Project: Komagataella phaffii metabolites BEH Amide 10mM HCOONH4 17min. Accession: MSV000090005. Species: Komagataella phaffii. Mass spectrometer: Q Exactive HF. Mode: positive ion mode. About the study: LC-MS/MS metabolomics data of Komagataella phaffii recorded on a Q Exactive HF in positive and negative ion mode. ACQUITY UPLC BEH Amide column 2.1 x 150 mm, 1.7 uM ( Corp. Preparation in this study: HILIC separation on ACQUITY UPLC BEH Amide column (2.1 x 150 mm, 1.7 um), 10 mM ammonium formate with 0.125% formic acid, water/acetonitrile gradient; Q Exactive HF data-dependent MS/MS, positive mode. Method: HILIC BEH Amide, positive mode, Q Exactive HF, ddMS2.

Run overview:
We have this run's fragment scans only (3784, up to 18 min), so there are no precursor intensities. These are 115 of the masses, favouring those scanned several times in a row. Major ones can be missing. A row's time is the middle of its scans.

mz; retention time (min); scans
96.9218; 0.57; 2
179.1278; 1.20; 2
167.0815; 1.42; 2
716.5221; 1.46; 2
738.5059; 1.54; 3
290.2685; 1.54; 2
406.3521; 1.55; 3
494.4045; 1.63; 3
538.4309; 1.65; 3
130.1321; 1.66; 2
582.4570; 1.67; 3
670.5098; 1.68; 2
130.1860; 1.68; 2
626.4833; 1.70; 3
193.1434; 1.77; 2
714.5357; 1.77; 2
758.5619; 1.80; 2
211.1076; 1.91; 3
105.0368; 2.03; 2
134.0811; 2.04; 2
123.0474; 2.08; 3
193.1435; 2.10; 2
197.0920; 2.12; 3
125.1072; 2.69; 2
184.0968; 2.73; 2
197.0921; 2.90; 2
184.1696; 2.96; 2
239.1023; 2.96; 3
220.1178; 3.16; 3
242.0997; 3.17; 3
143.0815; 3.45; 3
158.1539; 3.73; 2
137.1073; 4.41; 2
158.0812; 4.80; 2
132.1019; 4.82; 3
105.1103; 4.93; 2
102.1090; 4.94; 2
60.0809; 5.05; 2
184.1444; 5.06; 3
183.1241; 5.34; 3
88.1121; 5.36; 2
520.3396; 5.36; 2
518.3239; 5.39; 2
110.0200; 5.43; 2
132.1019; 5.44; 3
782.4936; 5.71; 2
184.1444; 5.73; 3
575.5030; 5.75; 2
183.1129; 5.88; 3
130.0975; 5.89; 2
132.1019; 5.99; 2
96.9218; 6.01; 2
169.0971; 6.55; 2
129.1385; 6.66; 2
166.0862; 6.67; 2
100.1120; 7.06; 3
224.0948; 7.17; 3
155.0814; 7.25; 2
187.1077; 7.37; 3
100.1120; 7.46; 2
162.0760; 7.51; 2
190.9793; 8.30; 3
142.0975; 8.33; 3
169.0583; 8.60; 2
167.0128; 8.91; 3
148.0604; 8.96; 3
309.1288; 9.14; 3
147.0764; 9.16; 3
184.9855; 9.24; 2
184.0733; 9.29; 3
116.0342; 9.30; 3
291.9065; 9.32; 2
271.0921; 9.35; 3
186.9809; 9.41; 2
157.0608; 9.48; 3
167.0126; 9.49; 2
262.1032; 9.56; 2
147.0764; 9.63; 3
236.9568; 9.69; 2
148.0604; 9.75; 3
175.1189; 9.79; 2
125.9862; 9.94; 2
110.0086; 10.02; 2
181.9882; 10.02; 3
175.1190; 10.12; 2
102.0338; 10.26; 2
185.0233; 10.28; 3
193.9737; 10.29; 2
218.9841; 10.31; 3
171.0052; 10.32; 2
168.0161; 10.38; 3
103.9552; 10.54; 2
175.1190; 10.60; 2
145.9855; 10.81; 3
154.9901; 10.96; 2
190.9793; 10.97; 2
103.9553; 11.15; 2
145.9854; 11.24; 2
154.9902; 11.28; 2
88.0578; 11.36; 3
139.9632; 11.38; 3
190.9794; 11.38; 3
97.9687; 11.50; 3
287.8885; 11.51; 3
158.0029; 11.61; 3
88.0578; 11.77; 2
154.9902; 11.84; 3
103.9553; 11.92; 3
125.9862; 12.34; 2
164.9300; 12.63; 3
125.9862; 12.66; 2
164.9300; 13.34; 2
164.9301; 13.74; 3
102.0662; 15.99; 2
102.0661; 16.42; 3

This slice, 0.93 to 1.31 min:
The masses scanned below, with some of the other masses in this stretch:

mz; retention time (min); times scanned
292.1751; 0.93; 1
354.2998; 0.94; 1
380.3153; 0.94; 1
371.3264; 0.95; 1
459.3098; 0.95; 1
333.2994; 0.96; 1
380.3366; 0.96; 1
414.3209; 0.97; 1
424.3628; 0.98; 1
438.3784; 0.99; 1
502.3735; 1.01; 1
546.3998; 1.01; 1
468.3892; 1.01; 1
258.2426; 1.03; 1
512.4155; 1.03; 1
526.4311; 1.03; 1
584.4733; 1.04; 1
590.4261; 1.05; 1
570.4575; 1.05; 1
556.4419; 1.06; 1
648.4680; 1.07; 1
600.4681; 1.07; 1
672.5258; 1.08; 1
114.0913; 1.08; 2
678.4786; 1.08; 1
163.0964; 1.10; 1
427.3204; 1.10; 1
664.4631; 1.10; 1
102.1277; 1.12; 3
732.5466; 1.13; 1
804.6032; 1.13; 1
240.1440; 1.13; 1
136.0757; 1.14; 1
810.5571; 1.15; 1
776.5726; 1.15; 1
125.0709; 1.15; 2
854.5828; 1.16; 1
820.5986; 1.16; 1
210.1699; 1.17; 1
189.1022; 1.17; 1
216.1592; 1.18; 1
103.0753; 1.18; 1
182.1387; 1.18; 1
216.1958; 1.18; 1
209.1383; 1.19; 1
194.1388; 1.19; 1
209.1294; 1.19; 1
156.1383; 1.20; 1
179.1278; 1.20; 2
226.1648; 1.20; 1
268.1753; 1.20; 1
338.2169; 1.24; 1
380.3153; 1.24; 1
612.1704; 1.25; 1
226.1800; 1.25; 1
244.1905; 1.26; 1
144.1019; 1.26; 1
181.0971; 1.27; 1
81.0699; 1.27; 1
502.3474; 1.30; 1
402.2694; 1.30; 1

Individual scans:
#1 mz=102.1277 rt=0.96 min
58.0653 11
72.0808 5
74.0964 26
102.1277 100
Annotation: C6H16N+; most likely C6H15N as [M+H]+. No structure assigned. (p = 0.92). Class: Organonitrogen compounds.
Structure candidates for C6H15N [M+H]+, most likely first: Triethylamine, CCN(CC)CC 45% | something else 55%
Peaks: 102.1277 C6H16N+ precursor | 74.0964 C4H12N+ loss of C2H4 | 72.0808 C4H10N+ loss of C2H6 | 58.0653 C3H8N+ loss of C3H8

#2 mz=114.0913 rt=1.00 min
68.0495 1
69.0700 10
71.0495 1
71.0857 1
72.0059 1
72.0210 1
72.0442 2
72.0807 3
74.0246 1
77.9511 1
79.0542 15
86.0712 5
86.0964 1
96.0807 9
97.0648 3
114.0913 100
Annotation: Ion formula C6H12NO+; adduct and structure open. (p = 1.00).
Peaks: 114.0913 C6H12NO+ precursor | 97.0648 C6H9O+ loss of NH3 | 96.0807 C6H10N+ loss of H2O | 86.0964 C5H12N+ loss of CO | 79.0542 C6H7+ loss of H2O + NH3 | 72.0807 C4H10N+ loss of C2H2O | 72.0442 C3H6NO+ loss of C3H6 | 71.0857 C5H11+ loss of HNCO | 71.0495 C4H7O+ loss of C2H5N | 69.0700 C5H9+ loss of CH3NO | 68.0495 C4H6N+ loss of C2H6O

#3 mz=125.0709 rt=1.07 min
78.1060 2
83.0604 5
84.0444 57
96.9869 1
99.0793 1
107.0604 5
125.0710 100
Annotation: Ion formula C6H9N2O+; adduct and structure open. (p = 1.00).
Peaks: 125.0710 C6H9N2O+ precursor | 107.0604 C6H7N2+ loss of H2O | 84.0444 C4H6NO+ loss of C2H3N | 83.0604 C4H7N2+ loss of C2H2O

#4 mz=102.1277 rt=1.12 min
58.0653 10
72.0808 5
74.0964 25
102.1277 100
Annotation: C6H16N+; most likely C6H15N as [M+H]+. No structure assigned. (p = 0.92).
Structure candidates for C6H15N [M+H]+, most likely first: Triethylamine, CCN(CC)CC 45% | something else 55%
Peaks: 102.1277 C6H16N+ precursor | 74.0964 C4H12N+ loss of C2H4 | 72.0808 C4H10N+ loss of C2H6 | 58.0653 C3H8N+ loss of C3H8

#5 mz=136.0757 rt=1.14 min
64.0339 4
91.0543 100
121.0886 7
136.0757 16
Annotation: Ion formula C8H10NO+; adduct and structure open. (p = 1.00).
Peaks: 136.0757 C8H10NO+ precursor | 91.0543 C7H7+ loss of CH3NO

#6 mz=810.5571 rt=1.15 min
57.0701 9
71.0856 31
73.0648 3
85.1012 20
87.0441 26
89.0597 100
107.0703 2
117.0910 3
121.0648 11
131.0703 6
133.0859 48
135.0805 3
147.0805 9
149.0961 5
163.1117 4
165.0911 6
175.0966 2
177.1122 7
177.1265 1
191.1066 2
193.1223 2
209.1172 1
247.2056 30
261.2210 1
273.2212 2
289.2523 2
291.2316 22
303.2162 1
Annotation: C41H80NO14+; most likely C41H76O14 as [M+NH4]+. No structure assigned. (p = 0.93). Class: Phenol ethers.
Structure candidates for C41H76O14 [M+NH4]+, most likely first: CCCCCCCCCc1ccc(OCCOCCOCCOCCOCCOCCOCCOCCOCCOCCOCCOCCOCCO)cc1 46% | CCCCCCC(C)(C)c1ccc(OCCOCCOCCOCCOCCOCCOCCOCCOCCOCCOCCOCCOCCO)cc1 7% | CCC(C)CCC(CC)c1ccc(OCCOCCOCCOCCOCCOCCOCCOCCOCCOCCOCCOCCOCCO)cc1 5% | CCCCCC(C)(CC)c1ccc(OCCOCCOCCOCCOCCOCCOCCOCCOCCOCCOCCOCCOCCO)cc1 4% | something else 38%
Peaks: 291.2316 C19H31O2+ | 247.2056 C17H27O+ | 177.1122 C8H17O4+ | 165.0911 C10H13O2+ | 163.1117 C11H15O+ | 149.0961 C10H13O+ | 147.0805 C10H11O+ | 133.0859 C6H13O3+ | 131.0703 C6H11O3+ | 121.0648 C8H9O+ | 89.0597 C4H9O2+ | 87.0441 C4H7O2+ | 85.1012 C6H13+ | 71.0856 C5H11+ | 57.0701 C4H9+

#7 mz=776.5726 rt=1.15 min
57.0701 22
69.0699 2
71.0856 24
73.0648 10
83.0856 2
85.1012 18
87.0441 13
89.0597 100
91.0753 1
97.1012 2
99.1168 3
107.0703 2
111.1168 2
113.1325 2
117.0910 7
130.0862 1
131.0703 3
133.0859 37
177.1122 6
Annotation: C38H82NO14+; most likely C38H78O14 as [M+NH4]+. No structure assigned. (p = 0.93). Class: Organooxygen compounds.
Structure candidates for C38H78O14 [M+NH4]+, most likely first: CCCCCCCCCCCCOCCOCCOCCOCCOCCOCCOCCOCCOCCOCCOCCOCCOCCO 47% | something else 53%
Peaks: 177.1122 C8H17O4+ | 133.0859 C6H13O3+ | 117.0910 C6H13O2+ | 89.0597 C4H9O2+ | 87.0441 C4H7O2+ | 85.1012 C6H13+ | 73.0648 C4H9O+ | 71.0856 C5H11+ | 57.0701 C4H9+

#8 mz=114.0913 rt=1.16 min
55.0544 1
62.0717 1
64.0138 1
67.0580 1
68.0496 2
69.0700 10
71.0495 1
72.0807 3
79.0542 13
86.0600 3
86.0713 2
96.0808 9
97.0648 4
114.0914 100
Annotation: Ion formula C6H12NO+; adduct and structure open. (p = 1.00).
Peaks: 114.0914 C6H12NO+ precursor | 97.0648 C6H9O+ loss of NH3 | 96.0808 C6H10N+ loss of H2O | 86.0600 C4H8NO+ loss of C2H4 | 79.0542 C6H7+ loss of H2O + NH3 | 72.0807 C4H10N+ loss of C2H2O | 71.0495 C4H7O+ loss of C2H5N | 69.0700 C5H9+ loss of CH3NO | 68.0496 C4H6N+ loss of C2H6O | 55.0544 C4H7+ loss of C2H5NO

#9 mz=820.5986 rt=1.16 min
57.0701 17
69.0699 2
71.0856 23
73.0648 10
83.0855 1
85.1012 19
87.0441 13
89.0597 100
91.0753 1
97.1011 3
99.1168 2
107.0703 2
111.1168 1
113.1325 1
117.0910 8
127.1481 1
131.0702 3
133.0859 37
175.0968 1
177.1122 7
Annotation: C40H86NO15+; most likely C40H82O15 as [M+NH4]+. No structure assigned. (p = 0.88).
Structure candidates for C40H82O15 [M+NH4]+, most likely first: CCCCCCCCCCCCOCCOCCOCCOCCOCCOCCOCCOCCOCCOCCOCCOCCOCCOCCO 42% | something else 58%
Peaks: 177.1122 C8H17O4+ | 133.0859 C6H13O3+ | 117.0910 C6H13O2+ | 89.0597 C4H9O2+ | 87.0441 C4H7O2+ | 85.1012 C6H13+ | 73.0648 C4H9O+ | 71.0856 C5H11+ | 57.0701 C4H9+

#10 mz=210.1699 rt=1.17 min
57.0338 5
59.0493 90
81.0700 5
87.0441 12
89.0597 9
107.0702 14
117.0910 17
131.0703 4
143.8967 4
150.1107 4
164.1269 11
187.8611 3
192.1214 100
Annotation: Tentative composition C9H24NO4+. The call may need more than this one scan. (p = 0.84).
Structure candidates for C9H20O4 [M+NH4]+, most likely first: 1-[2-(2-hydroxypropoxy)propoxy]propan-2-ol, CC(O)COCC(C)OCC(C)O 10% | 3-[3-(3-hydroxypropoxy)propoxy]propan-1-ol, OCCCOCCCOCCCO 9% | 2-[2-(2-hydroxypropoxy)propoxy]propan-1-ol, CC(O)COC(C)COC(C)CO 5% | something else 76%
Peaks: 117.0910 C6H13O2+ | 107.0702 C4H11O3+ | 89.0597 C4H9O2+ | 87.0441 C4H7O2+ | 81.0700 C6H9+ | 59.0493 C3H7O+ | 57.0338 C3H5O+

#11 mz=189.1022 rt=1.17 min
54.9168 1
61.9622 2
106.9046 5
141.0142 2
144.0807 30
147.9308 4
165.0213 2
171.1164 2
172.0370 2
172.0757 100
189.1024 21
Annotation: C11H13N2O+; most likely C11H12N2O as [M+H]+. No structure assigned. (p = 0.95).
Peaks: 189.1024 C11H13N2O+ precursor | 172.0757 C11H10NO+ loss of NH3 | 144.0807 C10H10N+ loss of CH3NO

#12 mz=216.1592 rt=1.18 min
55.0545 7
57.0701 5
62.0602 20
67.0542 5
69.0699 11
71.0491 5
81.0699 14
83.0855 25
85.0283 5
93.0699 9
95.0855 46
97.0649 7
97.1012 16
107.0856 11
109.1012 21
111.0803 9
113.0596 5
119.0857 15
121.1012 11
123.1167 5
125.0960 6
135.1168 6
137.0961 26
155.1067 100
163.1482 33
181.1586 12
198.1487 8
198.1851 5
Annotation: Tentative composition C11H22NO3+. (p = 0.81).
Peaks: 198.1487 C11H20NO2+ loss of H2O | 155.1067 C9H15O2+ loss of C2H7NO | 137.0961 C9H13O+ | 135.1168 C10H15+ | 125.0960 C8H13O+ loss of C3H9NO2 | 123.1167 C9H15+ loss of C2H7NO3 | 121.1012 C9H13+ | 119.0857 C9H11+ | 113.0596 C6H9O2+ | 111.0803 C7H11O+ | 109.1012 C8H13+ | 107.0856 C8H11+ | 97.1012 C7H13+ | 97.0649 C6H9O+ | 95.0855 C7H11+ | 93.0699 C7H9+ | 85.0283 C4H5O2+ | 83.0855 C6H11+ | 81.0699 C6H9+ | 71.0491 C4H7O+ | 69.0699 C5H9+ | 67.0542 C5H7+ | 62.0602 C2H8NO+ | 57.0701 C4H9+ | 55.0545 C4H7+

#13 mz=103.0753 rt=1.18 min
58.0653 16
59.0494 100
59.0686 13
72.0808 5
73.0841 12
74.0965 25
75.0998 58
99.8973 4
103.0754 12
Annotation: Ion formula C5H11O2+; adduct and structure open. Possibly formed in the source.

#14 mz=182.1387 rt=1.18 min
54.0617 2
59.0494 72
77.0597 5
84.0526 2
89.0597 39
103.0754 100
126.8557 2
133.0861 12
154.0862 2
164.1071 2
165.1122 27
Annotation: Likely Triethylene glycol monomethyl ether, COCCOCCOCCO (C7H16O4, [M+NH4]+). (p = 0.77). Class: Organooxygen compounds.
Structure candidates for C7H16O4 [M+NH4]+, most likely first: Triethylene glycol monomethyl ether, COCCOCCOCCO 77% | something else 23%
Peaks: 165.1122 C7H17O4+ loss of NH3 | 133.0861 C6H13O3+ | 103.0754 C5H11O2+ from *CCOCCOC | 89.0597 C4H9O2+ | 77.0597 C3H9O2+ | 59.0494 C3H7O+

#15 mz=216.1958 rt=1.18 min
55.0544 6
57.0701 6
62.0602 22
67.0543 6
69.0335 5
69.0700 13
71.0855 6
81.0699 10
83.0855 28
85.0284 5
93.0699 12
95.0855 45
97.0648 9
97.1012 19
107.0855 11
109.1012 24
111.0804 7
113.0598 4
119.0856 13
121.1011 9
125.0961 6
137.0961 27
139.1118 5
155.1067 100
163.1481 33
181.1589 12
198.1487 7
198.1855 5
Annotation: Ion formula C12H26NO2+; adduct and structure open. (p = 0.99).
Peaks: 198.1855 C12H24NO+ loss of H2O | 181.1589 C12H21O+ loss of H2O + NH3 | 163.1481 C12H19+ loss of 2 H2O + NH3 | 139.1118 C9H15O+ | 121.1011 C9H13+ | 113.0598 C6H9O2+ | 111.0804 C7H11O+ | 109.1012 C8H13+ | 107.0855 C8H11+ | 97.1012 C7H13+ | 97.0648 C6H9O+ | 95.0855 C7H11+ | 93.0699 C7H9+ | 85.0284 C4H5O2+ | 83.0855 C6H11+ | 81.0699 C6H9+ | 71.0855 C5H11+ | 69.0700 C5H9+ | 69.0335 C4H5O+ | 67.0543 C5H7+ | 57.0701 C4H9+ | 55.0544 C4H7+

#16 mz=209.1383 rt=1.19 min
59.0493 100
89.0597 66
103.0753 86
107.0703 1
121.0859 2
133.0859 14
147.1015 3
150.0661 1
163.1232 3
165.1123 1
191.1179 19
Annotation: Ion formula C9H21O5+; adduct and structure open. (p = 1.00). Class: Organooxygen compounds.
Peaks: 133.0859 C6H13O3+ loss of C3H8O2 | 103.0753 C5H11O2+ | 89.0597 C4H9O2+ | 59.0493 C3H7O+

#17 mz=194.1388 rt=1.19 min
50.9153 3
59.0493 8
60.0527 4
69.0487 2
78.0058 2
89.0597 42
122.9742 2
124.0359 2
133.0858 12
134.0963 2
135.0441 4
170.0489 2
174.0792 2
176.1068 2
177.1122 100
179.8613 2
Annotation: Likely 12-Crown-4, C1COCCOCCOCCO1 (C8H16O4, [M+NH4]+). (p = 0.73).
Structure candidates for C8H16O4 [M+NH4]+, most likely first: 12-Crown-4, C1COCCOCCOCCO1 73% | 1,3,6,9-tetraoxacyclododecane, C1COCCOCCOCOC1 4% | something else 23%
Peaks: 177.1122 C8H17O4+ loss of NH3 | 133.0858 C6H13O3+ loss of C2H7NO | 89.0597 C4H9O2+ | 59.0493 C3H7O+

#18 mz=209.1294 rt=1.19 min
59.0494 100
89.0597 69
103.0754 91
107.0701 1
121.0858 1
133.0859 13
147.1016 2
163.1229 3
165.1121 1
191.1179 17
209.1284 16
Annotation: Mass differences fit H2O to 191.1179. Small ions: 103.0754 C5H11O2+, 89.0597 C4H9O2+, 59.0494 C3H7O+. Tentative formulas, best first: C9H22O3P+, score 0.70. The first would be C9H21O3P as [M+H]+. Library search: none.

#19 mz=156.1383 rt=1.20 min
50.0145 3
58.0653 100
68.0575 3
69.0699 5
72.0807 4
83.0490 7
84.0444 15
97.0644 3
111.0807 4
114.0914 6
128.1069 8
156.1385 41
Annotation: Ion formula C9H18NO+; adduct and structure open. Possibly formed in the source. (p = 1.00).
Peaks: 156.1385 C9H18NO+ precursor | 128.1069 C7H14NO+ loss of C2H4 | 114.0914 C6H12NO+ loss of C3H6 | 111.0807 C7H11O+ loss of C2H7N | 84.0444 C4H6NO+ loss of C5H12 | 83.0490 C5H7O+ loss of C4H11N | 69.0699 C5H9+ loss of C4H9NO | 58.0653 C3H8N+ loss of C6H10O

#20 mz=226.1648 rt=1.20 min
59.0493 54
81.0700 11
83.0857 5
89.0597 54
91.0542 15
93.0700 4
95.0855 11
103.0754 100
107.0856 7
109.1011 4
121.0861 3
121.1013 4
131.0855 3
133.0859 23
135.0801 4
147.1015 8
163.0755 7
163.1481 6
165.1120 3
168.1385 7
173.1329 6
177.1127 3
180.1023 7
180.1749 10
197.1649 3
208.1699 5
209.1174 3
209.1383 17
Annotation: Likely COCCOCCOCCOCCO (C9H20O5, [M+NH4]+). (p = 0.79). Class: Organooxygen compounds.
Structure candidates for C9H20O5 [M+NH4]+, most likely first: COCCOCCOCCOCCO 79% | something else 21%
Peaks: 209.1383 C9H21O5+ loss of NH3 | 147.1015 C7H15O3+ from *CCOCCOCCOC | 133.0859 C6H13O3+ | 109.1011 C8H13+ | 107.0856 C8H11+ | 103.0754 C5H11O2+ from *CCOCCOC | 95.0855 C7H11+ | 93.0700 C7H9+ | 91.0542 C7H7+ | 89.0597 C4H9O2+ | 83.0857 C6H11+ | 81.0700 C6H9+ | 59.0493 C3H7O+

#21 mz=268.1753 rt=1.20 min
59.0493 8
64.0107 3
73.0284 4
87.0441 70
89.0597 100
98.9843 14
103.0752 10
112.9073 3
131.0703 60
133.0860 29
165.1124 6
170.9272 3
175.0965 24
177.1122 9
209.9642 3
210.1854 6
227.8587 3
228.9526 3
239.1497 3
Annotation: C11H26NO6+; most likely C11H22O6 as [M+NH4]+. No structure assigned. (p = 0.94).
Structure candidates for C11H22O6 [M+NH4]+, most likely first: COCCOCCOCCOCCOCC=O 22% | methyl 3-[2-[2-(2-methoxyethoxy)ethoxy]ethoxy]propanoate, COCCOCCOCCOCCC(=O)OC 14% | something else 64%
Peaks: 177.1122 C8H17O4+ loss of C3H9NO2 | 175.0965 C8H15O4+ | 165.1124 C7H17O4+ | 133.0860 C6H13O3+ | 131.0703 C6H11O3+ | 103.0752 C5H11O2+ | 89.0597 C4H9O2+ | 87.0441 C4H7O2+ | 59.0493 C3H7O+

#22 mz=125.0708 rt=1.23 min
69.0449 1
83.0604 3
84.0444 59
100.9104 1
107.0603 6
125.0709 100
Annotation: Ion formula C6H9N2O+; adduct and structure open. (p = 1.00).
Peaks: 125.0709 C6H9N2O+ precursor | 107.0603 C6H7N2+ loss of H2O | 84.0444 C4H6NO+ loss of C2H3N | 83.0604 C4H7N2+ loss of C2H2O

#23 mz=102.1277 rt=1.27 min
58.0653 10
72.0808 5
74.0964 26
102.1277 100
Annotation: C6H16N+; most likely C6H15N as [M+H]+. No structure assigned. (p = 0.92).
Structure candidates for C6H15N [M+H]+, most likely first: Triethylamine, CCN(CC)CC 45% | something else 55%
Peaks: 102.1277 C6H16N+ precursor | 74.0964 C4H12N+ loss of C2H4 | 72.0808 C4H10N+ loss of C2H6 | 58.0653 C3H8N+ loss of C3H8

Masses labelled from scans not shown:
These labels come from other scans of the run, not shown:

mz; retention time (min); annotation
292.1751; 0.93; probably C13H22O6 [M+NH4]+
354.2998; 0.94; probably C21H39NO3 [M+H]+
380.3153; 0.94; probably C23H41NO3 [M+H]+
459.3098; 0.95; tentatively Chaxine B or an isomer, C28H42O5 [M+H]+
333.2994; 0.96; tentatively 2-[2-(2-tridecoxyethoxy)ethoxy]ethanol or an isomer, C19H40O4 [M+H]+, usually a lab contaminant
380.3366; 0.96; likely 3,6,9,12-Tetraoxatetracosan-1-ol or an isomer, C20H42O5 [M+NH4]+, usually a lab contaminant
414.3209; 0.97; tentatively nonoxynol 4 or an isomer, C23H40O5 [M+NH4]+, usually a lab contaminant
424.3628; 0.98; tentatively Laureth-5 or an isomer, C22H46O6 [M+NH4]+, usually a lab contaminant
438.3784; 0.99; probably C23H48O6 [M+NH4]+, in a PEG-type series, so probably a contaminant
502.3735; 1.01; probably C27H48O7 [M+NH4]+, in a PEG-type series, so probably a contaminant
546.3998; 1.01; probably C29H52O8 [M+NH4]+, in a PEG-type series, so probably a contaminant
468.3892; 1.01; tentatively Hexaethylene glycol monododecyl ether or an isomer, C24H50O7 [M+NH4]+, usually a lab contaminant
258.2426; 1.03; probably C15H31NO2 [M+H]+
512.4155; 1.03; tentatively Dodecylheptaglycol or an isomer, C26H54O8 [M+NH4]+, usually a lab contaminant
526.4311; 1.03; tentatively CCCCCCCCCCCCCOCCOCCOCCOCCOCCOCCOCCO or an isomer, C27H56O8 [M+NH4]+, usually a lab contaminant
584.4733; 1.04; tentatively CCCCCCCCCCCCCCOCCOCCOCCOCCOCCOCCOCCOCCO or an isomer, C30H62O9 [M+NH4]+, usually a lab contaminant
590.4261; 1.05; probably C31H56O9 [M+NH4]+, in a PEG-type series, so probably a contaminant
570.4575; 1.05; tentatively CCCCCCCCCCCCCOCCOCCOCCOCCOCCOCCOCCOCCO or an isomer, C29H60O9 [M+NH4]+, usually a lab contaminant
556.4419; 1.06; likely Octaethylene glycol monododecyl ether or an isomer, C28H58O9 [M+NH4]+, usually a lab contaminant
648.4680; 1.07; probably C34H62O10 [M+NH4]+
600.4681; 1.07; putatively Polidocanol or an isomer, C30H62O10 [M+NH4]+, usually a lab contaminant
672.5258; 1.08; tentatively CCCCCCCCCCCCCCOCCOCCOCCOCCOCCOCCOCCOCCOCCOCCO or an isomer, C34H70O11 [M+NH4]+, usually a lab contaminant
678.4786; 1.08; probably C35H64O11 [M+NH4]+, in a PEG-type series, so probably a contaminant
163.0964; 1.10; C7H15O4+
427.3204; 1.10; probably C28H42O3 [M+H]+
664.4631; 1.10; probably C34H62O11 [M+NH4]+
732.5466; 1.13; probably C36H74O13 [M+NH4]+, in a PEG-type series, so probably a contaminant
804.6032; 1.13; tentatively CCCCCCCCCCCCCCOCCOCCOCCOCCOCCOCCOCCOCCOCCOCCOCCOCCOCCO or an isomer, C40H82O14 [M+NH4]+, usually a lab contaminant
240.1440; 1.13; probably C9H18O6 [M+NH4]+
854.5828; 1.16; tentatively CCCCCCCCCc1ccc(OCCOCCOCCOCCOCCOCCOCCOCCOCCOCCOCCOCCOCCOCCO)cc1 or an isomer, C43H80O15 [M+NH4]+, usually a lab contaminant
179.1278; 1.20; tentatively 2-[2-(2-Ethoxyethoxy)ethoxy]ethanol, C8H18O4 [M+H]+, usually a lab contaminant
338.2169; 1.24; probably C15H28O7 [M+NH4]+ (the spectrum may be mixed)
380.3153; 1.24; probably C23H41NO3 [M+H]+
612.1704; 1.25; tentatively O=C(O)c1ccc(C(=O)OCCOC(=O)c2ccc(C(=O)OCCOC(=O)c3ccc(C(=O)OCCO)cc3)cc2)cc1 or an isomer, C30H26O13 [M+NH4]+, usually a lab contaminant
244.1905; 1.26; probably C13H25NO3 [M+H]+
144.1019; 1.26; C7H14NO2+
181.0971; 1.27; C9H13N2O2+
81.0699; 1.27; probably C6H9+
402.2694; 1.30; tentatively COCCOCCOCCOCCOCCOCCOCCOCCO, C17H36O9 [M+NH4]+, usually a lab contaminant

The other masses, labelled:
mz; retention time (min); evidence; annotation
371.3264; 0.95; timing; probably [M+NH4]+ of the molecule that gives 354.2998 (C21H39NO3)
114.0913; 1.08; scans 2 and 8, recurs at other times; C6H12NO+ (perhaps background, or a peak's tail)
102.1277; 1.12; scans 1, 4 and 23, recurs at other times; probably C6H15N [M+H]+ (perhaps background, or a peak's tail)
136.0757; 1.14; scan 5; C8H10NO+
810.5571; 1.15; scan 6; probably C41H76O14 [M+NH4]+, in a PEG-type series, so probably a contaminant
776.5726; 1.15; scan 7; probably C38H78O14 [M+NH4]+, in a PEG-type series, so probably a contaminant
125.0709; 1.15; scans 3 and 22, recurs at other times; C6H9N2O+ (perhaps background, or a peak's tail)
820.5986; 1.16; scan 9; probably C40H82O15 [M+NH4]+, in a PEG-type series, so probably a contaminant
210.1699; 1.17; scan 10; tentatively C9H24NO4+
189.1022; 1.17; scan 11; probably C11H12N2O [M+H]+
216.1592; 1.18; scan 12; tentatively C11H22NO3+
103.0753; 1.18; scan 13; probably C5H11O2+
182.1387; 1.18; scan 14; likely Triethylene glycol monomethyl ether, C7H16O4 [M+NH4]+, usually a lab contaminant
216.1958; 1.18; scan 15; C12H26NO2+
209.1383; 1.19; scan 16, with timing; probably [M+H]+ of the molecule that gives 226.1648 (likely COCCOCCOCCOCCO), usually a lab contaminant
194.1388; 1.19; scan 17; likely 12-Crown-4, C8H16O4 [M+NH4]+, usually a lab contaminant
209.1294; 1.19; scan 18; unknown
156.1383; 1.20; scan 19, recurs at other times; C9H18NO+ (perhaps background, or a peak's tail)
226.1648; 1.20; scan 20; likely COCCOCCOCCOCCO, C9H20O5 [M+NH4]+, usually a lab contaminant
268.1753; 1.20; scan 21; probably C11H22O6 [M+NH4]+
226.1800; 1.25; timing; probably [M+H-H2O]+ of the molecule that gives 244.1905 (C13H25NO3)
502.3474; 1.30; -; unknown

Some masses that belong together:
- At 0.94 min, 2 masses probably come from one molecule, C21H39NO3: 354.2998 [M+H]+ and 371.3264 [M+NH4]+.
- At 1.20 min, 2 masses probably come from one molecule, likely COCCOCCOCCOCCO (C9H20O5), usually a lab contaminant: 226.1648 [M+NH4]+ and 209.1383 [M+H]+.
- At 1.26 min, 2 masses probably come from one molecule, C13H25NO3: 244.1905 [M+H]+ and 226.1800 [M+H-H2O]+.